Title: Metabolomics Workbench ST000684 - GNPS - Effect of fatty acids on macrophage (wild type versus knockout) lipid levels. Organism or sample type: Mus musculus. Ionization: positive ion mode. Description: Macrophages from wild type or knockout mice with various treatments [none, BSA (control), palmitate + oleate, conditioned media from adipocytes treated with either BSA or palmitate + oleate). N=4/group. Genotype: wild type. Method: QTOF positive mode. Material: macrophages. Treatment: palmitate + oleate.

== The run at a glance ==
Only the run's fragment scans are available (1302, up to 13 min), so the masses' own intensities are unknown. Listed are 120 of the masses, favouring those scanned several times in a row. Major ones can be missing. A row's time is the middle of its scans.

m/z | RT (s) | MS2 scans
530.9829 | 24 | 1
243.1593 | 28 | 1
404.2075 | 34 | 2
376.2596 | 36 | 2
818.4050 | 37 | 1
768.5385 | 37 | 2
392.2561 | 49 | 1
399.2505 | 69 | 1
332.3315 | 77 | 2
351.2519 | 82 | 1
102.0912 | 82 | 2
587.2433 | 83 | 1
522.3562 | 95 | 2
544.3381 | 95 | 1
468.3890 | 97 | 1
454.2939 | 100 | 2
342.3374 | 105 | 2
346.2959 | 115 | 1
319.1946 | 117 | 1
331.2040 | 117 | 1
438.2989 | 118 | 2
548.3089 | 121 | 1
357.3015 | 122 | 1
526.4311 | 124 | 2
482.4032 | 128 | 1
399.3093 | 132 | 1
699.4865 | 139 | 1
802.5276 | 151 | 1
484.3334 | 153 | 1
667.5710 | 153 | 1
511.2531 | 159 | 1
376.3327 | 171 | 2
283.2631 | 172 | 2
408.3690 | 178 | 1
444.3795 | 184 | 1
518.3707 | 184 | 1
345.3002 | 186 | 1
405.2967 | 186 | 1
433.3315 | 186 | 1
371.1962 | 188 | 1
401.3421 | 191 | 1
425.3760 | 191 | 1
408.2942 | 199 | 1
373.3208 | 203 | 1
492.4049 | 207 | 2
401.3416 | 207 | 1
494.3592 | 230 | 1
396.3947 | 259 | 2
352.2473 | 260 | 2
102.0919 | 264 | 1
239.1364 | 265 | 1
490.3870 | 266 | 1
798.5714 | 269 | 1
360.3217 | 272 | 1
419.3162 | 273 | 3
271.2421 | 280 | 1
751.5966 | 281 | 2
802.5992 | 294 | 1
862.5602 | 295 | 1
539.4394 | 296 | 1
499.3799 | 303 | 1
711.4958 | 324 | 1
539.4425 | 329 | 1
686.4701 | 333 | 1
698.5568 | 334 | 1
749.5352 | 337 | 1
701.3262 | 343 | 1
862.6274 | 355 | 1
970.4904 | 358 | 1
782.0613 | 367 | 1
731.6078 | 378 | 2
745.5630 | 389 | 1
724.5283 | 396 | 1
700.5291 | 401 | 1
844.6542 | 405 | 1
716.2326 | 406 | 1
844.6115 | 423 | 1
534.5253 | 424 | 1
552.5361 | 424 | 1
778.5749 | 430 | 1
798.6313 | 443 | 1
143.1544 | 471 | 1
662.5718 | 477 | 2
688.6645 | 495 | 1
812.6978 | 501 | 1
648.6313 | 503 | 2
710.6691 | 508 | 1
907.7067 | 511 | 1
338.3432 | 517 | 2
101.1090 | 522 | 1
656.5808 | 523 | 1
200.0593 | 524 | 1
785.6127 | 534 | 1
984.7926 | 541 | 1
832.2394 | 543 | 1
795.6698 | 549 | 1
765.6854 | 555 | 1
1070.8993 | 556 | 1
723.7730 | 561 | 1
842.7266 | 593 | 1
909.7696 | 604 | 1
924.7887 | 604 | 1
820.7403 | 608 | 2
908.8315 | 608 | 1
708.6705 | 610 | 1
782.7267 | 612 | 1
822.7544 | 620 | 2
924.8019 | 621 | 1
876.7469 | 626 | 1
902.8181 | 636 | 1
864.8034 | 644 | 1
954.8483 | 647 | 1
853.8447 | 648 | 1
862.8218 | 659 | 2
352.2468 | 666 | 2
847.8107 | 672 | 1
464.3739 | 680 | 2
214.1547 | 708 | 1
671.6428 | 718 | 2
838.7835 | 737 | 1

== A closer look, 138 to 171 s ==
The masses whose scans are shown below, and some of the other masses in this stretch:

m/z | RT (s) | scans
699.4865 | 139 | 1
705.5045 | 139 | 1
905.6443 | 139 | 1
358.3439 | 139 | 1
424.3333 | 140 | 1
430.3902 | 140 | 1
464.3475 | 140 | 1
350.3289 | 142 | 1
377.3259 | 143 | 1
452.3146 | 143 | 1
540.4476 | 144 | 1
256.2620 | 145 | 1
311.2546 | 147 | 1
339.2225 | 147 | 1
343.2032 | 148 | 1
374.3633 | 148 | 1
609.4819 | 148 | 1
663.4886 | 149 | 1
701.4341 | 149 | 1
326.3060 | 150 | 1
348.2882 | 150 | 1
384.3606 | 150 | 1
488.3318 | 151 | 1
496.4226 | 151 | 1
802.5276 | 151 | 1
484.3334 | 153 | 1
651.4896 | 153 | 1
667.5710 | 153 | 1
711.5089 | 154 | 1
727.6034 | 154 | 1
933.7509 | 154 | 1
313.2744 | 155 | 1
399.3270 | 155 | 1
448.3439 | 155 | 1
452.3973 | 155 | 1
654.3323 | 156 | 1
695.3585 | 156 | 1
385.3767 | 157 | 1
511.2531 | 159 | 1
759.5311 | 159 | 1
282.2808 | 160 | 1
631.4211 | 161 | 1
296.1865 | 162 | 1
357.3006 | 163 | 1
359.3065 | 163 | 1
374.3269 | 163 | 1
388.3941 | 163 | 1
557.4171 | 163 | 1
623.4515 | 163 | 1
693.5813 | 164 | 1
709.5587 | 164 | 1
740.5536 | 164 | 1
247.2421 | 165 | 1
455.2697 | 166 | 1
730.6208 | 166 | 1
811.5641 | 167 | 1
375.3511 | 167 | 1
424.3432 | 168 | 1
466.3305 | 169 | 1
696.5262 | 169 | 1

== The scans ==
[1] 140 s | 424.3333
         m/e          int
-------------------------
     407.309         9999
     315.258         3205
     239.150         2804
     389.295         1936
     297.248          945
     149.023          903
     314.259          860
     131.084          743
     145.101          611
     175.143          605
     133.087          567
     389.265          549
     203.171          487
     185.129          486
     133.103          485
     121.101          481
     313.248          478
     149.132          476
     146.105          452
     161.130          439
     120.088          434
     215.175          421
Losses from the precursor: H2O + NH3 to 389.295. Low-mass fragments fit 145.101 C11H13+.

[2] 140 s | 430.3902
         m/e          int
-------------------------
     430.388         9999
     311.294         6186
Formula candidates: C25H52NO4+, score 0.16.

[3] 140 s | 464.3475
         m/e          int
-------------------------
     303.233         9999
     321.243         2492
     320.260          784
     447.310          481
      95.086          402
Formula candidates: C26H46N3O4+, score 0.44.

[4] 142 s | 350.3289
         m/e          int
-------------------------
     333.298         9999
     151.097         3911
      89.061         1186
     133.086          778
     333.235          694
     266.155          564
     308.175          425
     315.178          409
Best ion formula, uncertain: C19H44NO4+. This scan alone may not settle the call.

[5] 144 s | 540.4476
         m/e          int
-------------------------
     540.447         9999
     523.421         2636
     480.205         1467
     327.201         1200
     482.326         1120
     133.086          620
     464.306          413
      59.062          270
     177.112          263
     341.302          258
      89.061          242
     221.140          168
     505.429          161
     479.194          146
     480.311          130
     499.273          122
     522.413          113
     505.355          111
[M+NH4]+ of C28H58O8; a weak lead is CCCCCCCCCCCCCCOCCOCCOCCOCCOCCOCCOCCO or something close to it. (p = 0.60). Likely class: Organooxygen compounds.
Peak assignments: 327.201 = C14H31O8+; 523.421 = C28H59O8+; 540.447 = C28H62NO8+ precursor

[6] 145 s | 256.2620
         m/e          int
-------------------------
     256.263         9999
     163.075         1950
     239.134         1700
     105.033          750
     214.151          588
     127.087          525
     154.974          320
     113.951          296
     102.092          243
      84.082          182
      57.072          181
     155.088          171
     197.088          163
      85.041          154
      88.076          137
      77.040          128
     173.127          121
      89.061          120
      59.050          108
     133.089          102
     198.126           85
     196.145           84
Low-mass fragments fit 88.076 C4H10NO+.

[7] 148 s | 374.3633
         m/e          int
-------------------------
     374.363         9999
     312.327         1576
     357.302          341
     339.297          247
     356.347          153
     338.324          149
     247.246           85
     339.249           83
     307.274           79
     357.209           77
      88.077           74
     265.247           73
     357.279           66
Formula candidates: C22H48NO3+, score 0.10.

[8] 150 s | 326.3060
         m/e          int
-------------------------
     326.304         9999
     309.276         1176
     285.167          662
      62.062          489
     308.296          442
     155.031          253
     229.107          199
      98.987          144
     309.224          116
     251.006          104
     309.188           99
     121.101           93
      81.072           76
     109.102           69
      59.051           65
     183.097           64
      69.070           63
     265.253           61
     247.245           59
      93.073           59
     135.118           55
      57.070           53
Composition C20H40NO2+; not identified further. This scan alone may not settle the call.

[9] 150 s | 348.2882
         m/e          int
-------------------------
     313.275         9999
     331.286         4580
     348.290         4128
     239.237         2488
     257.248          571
Best ion formula, uncertain: C20H39NNaO2+. Another ion of the same compound would help confirm this. (p = 0.69).
Peak assignments: 239.237 = C16H31O+; 257.248 = C16H33O2+; 348.290 = C20H39NNaO2+ precursor

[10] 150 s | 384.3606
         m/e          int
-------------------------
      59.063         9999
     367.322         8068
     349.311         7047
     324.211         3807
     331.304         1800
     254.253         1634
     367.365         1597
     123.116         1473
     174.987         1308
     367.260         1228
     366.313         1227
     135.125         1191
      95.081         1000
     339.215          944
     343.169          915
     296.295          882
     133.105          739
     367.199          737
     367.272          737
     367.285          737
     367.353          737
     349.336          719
Best ion formula, uncertain: C22H46N3O2+. This scan alone may not settle the call.

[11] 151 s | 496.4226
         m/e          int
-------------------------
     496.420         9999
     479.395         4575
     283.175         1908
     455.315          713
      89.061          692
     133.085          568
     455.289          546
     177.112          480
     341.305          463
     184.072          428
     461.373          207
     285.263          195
Best ion formula, uncertain: C26H58NO7+. This scan alone may not settle the call. (p = 0.57).
Peak assignments: 283.175 = C12H27O7+; 479.395 = C26H55O7+; 496.420 = C26H58NO7+ precursor
Ranked candidates for C26H54O7 [M+NH4]+: 3,6,9,12,15,18-Hexaoxadotriacontan-1-ol, CCCCCCCCCCCCCCOCCOCCOCCOCCOCCOCCO (0.35); not listed (0.65)

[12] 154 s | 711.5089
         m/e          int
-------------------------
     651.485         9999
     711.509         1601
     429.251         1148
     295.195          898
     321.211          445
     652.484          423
Formula candidates: C39H72N2O7P+, score 0.09. Losses from the precursor: C2H4O2 to 651.485.

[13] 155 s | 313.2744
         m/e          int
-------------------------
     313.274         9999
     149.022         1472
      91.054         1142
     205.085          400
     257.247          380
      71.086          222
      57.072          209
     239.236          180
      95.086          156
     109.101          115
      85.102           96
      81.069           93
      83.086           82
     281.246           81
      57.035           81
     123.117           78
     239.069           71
Composition C19H37O3+; not identified further. May be an in-source fragment.

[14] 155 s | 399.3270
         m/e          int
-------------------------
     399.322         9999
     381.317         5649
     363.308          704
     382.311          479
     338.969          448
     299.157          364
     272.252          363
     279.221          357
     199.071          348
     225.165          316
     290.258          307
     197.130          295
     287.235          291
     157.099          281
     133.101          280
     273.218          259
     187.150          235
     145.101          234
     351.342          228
Formula candidates: C27H43O2+, score 0.83. Under C27H43O2+: peaks explained: 381.317 C27H41O+, 225.165 C17H21+, 145.101 C11H13+, 133.101 C10H13+. Losses from the precursor: H2O to 381.317.

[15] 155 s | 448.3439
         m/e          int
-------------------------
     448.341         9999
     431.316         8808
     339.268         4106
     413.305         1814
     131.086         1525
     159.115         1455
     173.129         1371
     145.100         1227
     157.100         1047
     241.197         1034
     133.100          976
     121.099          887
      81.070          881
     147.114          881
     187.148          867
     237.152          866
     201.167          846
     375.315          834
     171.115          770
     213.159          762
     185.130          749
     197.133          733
Likely the lipid MG 24:6 (C27H42O4, [M+NH4]+). (p = 0.71).
Peak assignments: 81.070 = C6H9+; 131.086 = C10H11+; 145.100 = C11H13+; 187.148 = C14H19+; 197.133 = C15H17+; 339.268 = C24H35O+; 413.305 = C27H41O3+; 431.316 = C27H43O4+; 448.341 = C27H46NO4+ precursor

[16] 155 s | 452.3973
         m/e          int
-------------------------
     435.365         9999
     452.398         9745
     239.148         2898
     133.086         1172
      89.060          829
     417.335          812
Low-mass fragments fit 133.086 C6H13O3+, 89.060 C4H9O2+.

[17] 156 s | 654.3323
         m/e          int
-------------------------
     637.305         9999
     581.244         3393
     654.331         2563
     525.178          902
[M+NH4]+ of C33H50O8P2; best candidate, uncertain: CC(C)(C)c1ccc(OP2(=O)OCC3(CO2)COP(=O)(Oc2ccc(C(C)(C)C)cc2C(C)(C)C)OC3)c(C(C)(C)C)c1. (p = 0.63).
Peak assignments: 525.178 = C25H35O8P2+; 581.244 = C29H43O8P2+; 637.305 = C33H51O8P2+; 654.331 = C33H54NO8P2+ precursor
Ranked candidates for C33H50O8P2 [M+NH4]+: CC(C)(C)c1ccc(OP2(=O)OCC3(CO2)COP(=O)(Oc2ccc(C(C)(C)C)cc2C(C)(C)C)OC3)c(C(C)(C)C)c1 (0.63); not listed (0.37)

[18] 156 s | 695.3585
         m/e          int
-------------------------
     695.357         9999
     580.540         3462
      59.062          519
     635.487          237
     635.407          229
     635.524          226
Best ion formula, uncertain: C35H57N2O8P2+. Another ion of the same compound would help confirm this.

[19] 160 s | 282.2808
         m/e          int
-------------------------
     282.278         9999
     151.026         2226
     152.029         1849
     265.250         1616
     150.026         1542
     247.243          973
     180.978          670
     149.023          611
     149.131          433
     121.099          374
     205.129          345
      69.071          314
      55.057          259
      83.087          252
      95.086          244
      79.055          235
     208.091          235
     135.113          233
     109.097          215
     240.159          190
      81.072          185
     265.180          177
Best ion formula, uncertain: C18H36NO+. This scan alone may not settle the call.

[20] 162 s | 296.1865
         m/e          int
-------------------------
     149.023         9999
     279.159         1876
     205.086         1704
Likely Dibutyl phthalate, CCCCOC(=O)c1ccccc1C(=O)OCCCC or a close isomer (C16H22O4, [M+NH4]+). (p = 0.90). Likely class: Benzene and substituted derivatives.
Peak assignments: 149.023 = C8H5O3+; 279.159 = C16H23O4+
Ranked candidates for C16H22O4 [M+NH4]+: Dibutyl phthalate, CCCCOC(=O)c1ccccc1C(=O)OCCCC (0.45); Diisobutyl phthalate, CC(C)COC(=O)c1ccccc1C(=O)OCC(C)C (0.03); not listed (0.52)

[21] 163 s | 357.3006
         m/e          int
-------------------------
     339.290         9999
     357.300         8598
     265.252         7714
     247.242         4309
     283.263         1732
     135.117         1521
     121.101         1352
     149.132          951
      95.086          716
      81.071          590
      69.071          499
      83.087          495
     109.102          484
C21H40O4, seen as [M+H]+: MG 18:1. Double-bond position and branching are not determined. Compound class: monoacylglycerol.
Peak assignments: 95.086 = C7H11+; 109.102 = C8H13+; 121.101 = C9H13+; 135.117 = C10H15+; 149.132 = C11H17+; 247.242 = C18H31+; 265.252 = C18H33O+; 283.263 = C18H35O2+; 339.290 = C21H39O3+; 357.300 = C21H41O4+ precursor

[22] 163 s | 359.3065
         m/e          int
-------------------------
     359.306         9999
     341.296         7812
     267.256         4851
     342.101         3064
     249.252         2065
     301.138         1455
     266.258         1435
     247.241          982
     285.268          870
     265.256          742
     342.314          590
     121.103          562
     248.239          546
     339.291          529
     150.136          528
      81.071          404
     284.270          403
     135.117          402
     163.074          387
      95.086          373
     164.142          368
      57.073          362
Losses from the precursor: H2O to 341.296. Low-mass fragments fit 135.117 C10H15+.

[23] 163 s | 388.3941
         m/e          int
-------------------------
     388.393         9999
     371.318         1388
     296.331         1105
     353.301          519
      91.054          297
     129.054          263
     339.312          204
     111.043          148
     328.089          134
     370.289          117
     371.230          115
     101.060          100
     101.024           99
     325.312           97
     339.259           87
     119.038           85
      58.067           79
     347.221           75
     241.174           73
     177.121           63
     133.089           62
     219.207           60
Composition C27H50N+; not identified further.

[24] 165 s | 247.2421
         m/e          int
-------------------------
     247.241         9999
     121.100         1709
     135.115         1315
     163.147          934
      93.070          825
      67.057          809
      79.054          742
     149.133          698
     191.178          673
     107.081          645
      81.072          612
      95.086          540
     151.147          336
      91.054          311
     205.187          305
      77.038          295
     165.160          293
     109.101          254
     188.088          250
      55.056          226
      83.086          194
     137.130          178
Composition C18H31+; not identified further. May be an in-source fragment.

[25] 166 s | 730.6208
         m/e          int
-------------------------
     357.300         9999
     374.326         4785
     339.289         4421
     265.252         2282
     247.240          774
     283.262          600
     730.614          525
Appears at about the same time as scan 21, and the two masses fit one molecule, C21H40O4, as [M+H]+ there and [2M+NH4]+ here. Likely the lipid MG 18:1 (C21H40O4, [2M+NH4]+). Another ion of the same compound would help confirm this. (p = 0.82).
Peak assignments: 265.252 = C18H33O+; 283.262 = C18H35O2+; 339.289 = C21H39O3+; 357.300 = C21H41O4+; 374.326 = C21H44NO4+; 730.614 = C42H84NO8+ precursor

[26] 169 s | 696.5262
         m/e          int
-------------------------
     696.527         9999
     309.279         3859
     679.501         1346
[M+NH4]+ of C36H70O11; a weak lead is CCCCCCCCC=CCCCCCCCC(=O)OCCOCCOCCOCCOCCOCCOCCOCCOCCO or something close to it. (p = 0.59). Likely class: Fatty Acyls.
Peak assignments: 309.279 = C20H37O2+; 679.501 = C36H71O11+; 696.527 = C36H74NO11+ precursor

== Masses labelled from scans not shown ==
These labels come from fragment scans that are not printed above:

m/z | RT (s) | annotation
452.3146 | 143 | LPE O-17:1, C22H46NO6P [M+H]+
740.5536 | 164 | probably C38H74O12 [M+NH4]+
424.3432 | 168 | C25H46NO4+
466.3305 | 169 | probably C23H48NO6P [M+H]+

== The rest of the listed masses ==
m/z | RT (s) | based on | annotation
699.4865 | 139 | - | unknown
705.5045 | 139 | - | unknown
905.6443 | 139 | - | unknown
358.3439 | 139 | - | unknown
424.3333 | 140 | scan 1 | unknown
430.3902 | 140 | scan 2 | unknown
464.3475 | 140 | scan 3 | unknown
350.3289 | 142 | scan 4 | tentatively C19H44NO4+
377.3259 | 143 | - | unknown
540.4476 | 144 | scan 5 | tentatively CCCCCCCCCCCCCCOCCOCCOCCOCCOCCOCCOCCO or an isomer, C28H58O8 [M+NH4]+, usually a lab contaminant
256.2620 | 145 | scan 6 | unknown
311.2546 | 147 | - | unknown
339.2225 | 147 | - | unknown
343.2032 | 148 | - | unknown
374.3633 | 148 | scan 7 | unknown
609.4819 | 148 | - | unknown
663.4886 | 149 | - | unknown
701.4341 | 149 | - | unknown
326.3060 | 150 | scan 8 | probably C20H40NO2+
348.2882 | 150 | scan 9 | tentatively C20H39NNaO2+
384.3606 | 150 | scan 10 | tentatively C22H46N3O2+
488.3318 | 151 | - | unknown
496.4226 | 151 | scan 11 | tentatively C26H58NO7+
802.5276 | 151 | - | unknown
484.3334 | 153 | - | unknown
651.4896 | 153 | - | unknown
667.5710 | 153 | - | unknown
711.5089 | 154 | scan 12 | unknown
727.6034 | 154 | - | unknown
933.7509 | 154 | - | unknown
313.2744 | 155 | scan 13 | probably C19H37O3+
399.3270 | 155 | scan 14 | unknown
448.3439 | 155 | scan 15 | likely MG 24:6, C27H42O4 [M+NH4]+
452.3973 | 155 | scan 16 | unknown
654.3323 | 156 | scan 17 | tentatively CC(C)(C)c1ccc(OP2(=O)OCC3(CO2)COP(=O)(Oc2ccc(C(C)(C)C)cc2C(C)(C)C)OC3)c(C(C)(C)C)c1, C33H50O8P2 [M+NH4]+, usually a lab contaminant
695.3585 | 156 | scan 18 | tentatively C35H57N2O8P2+
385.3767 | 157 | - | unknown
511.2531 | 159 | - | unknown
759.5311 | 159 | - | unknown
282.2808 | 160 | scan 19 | tentatively C18H36NO+
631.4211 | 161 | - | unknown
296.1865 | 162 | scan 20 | likely Dibutyl phthalate or an isomer, C16H22O4 [M+NH4]+, usually a lab contaminant
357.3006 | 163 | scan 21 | putatively MG 18:1, C21H40O4 [M+H]+
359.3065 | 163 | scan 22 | unknown
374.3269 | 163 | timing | probably [M+NH4]+ of the molecule that gives 357.3006 (putatively MG 18:1)
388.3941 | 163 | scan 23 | probably C27H50N+
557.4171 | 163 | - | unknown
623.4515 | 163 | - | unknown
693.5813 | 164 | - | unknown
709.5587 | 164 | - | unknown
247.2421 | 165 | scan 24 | probably C18H31+
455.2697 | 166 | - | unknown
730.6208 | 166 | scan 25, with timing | probably [2M+NH4]+ of the molecule that gives 357.3006 (putatively MG 18:1)
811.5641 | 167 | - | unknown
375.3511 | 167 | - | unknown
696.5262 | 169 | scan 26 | tentatively CCCCCCCCC=CCCCCCCCC(=O)OCCOCCOCCOCCOCCOCCOCCOCCOCCO or an isomer, C36H70O11 [M+NH4]+, usually a lab contaminant

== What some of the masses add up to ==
- At 163 s, 3 masses probably come from one molecule, putatively MG 18:1 (C21H40O4): 357.3006 [M+H]+, 374.3269 [M+NH4]+ and 730.6208 [2M+NH4]+.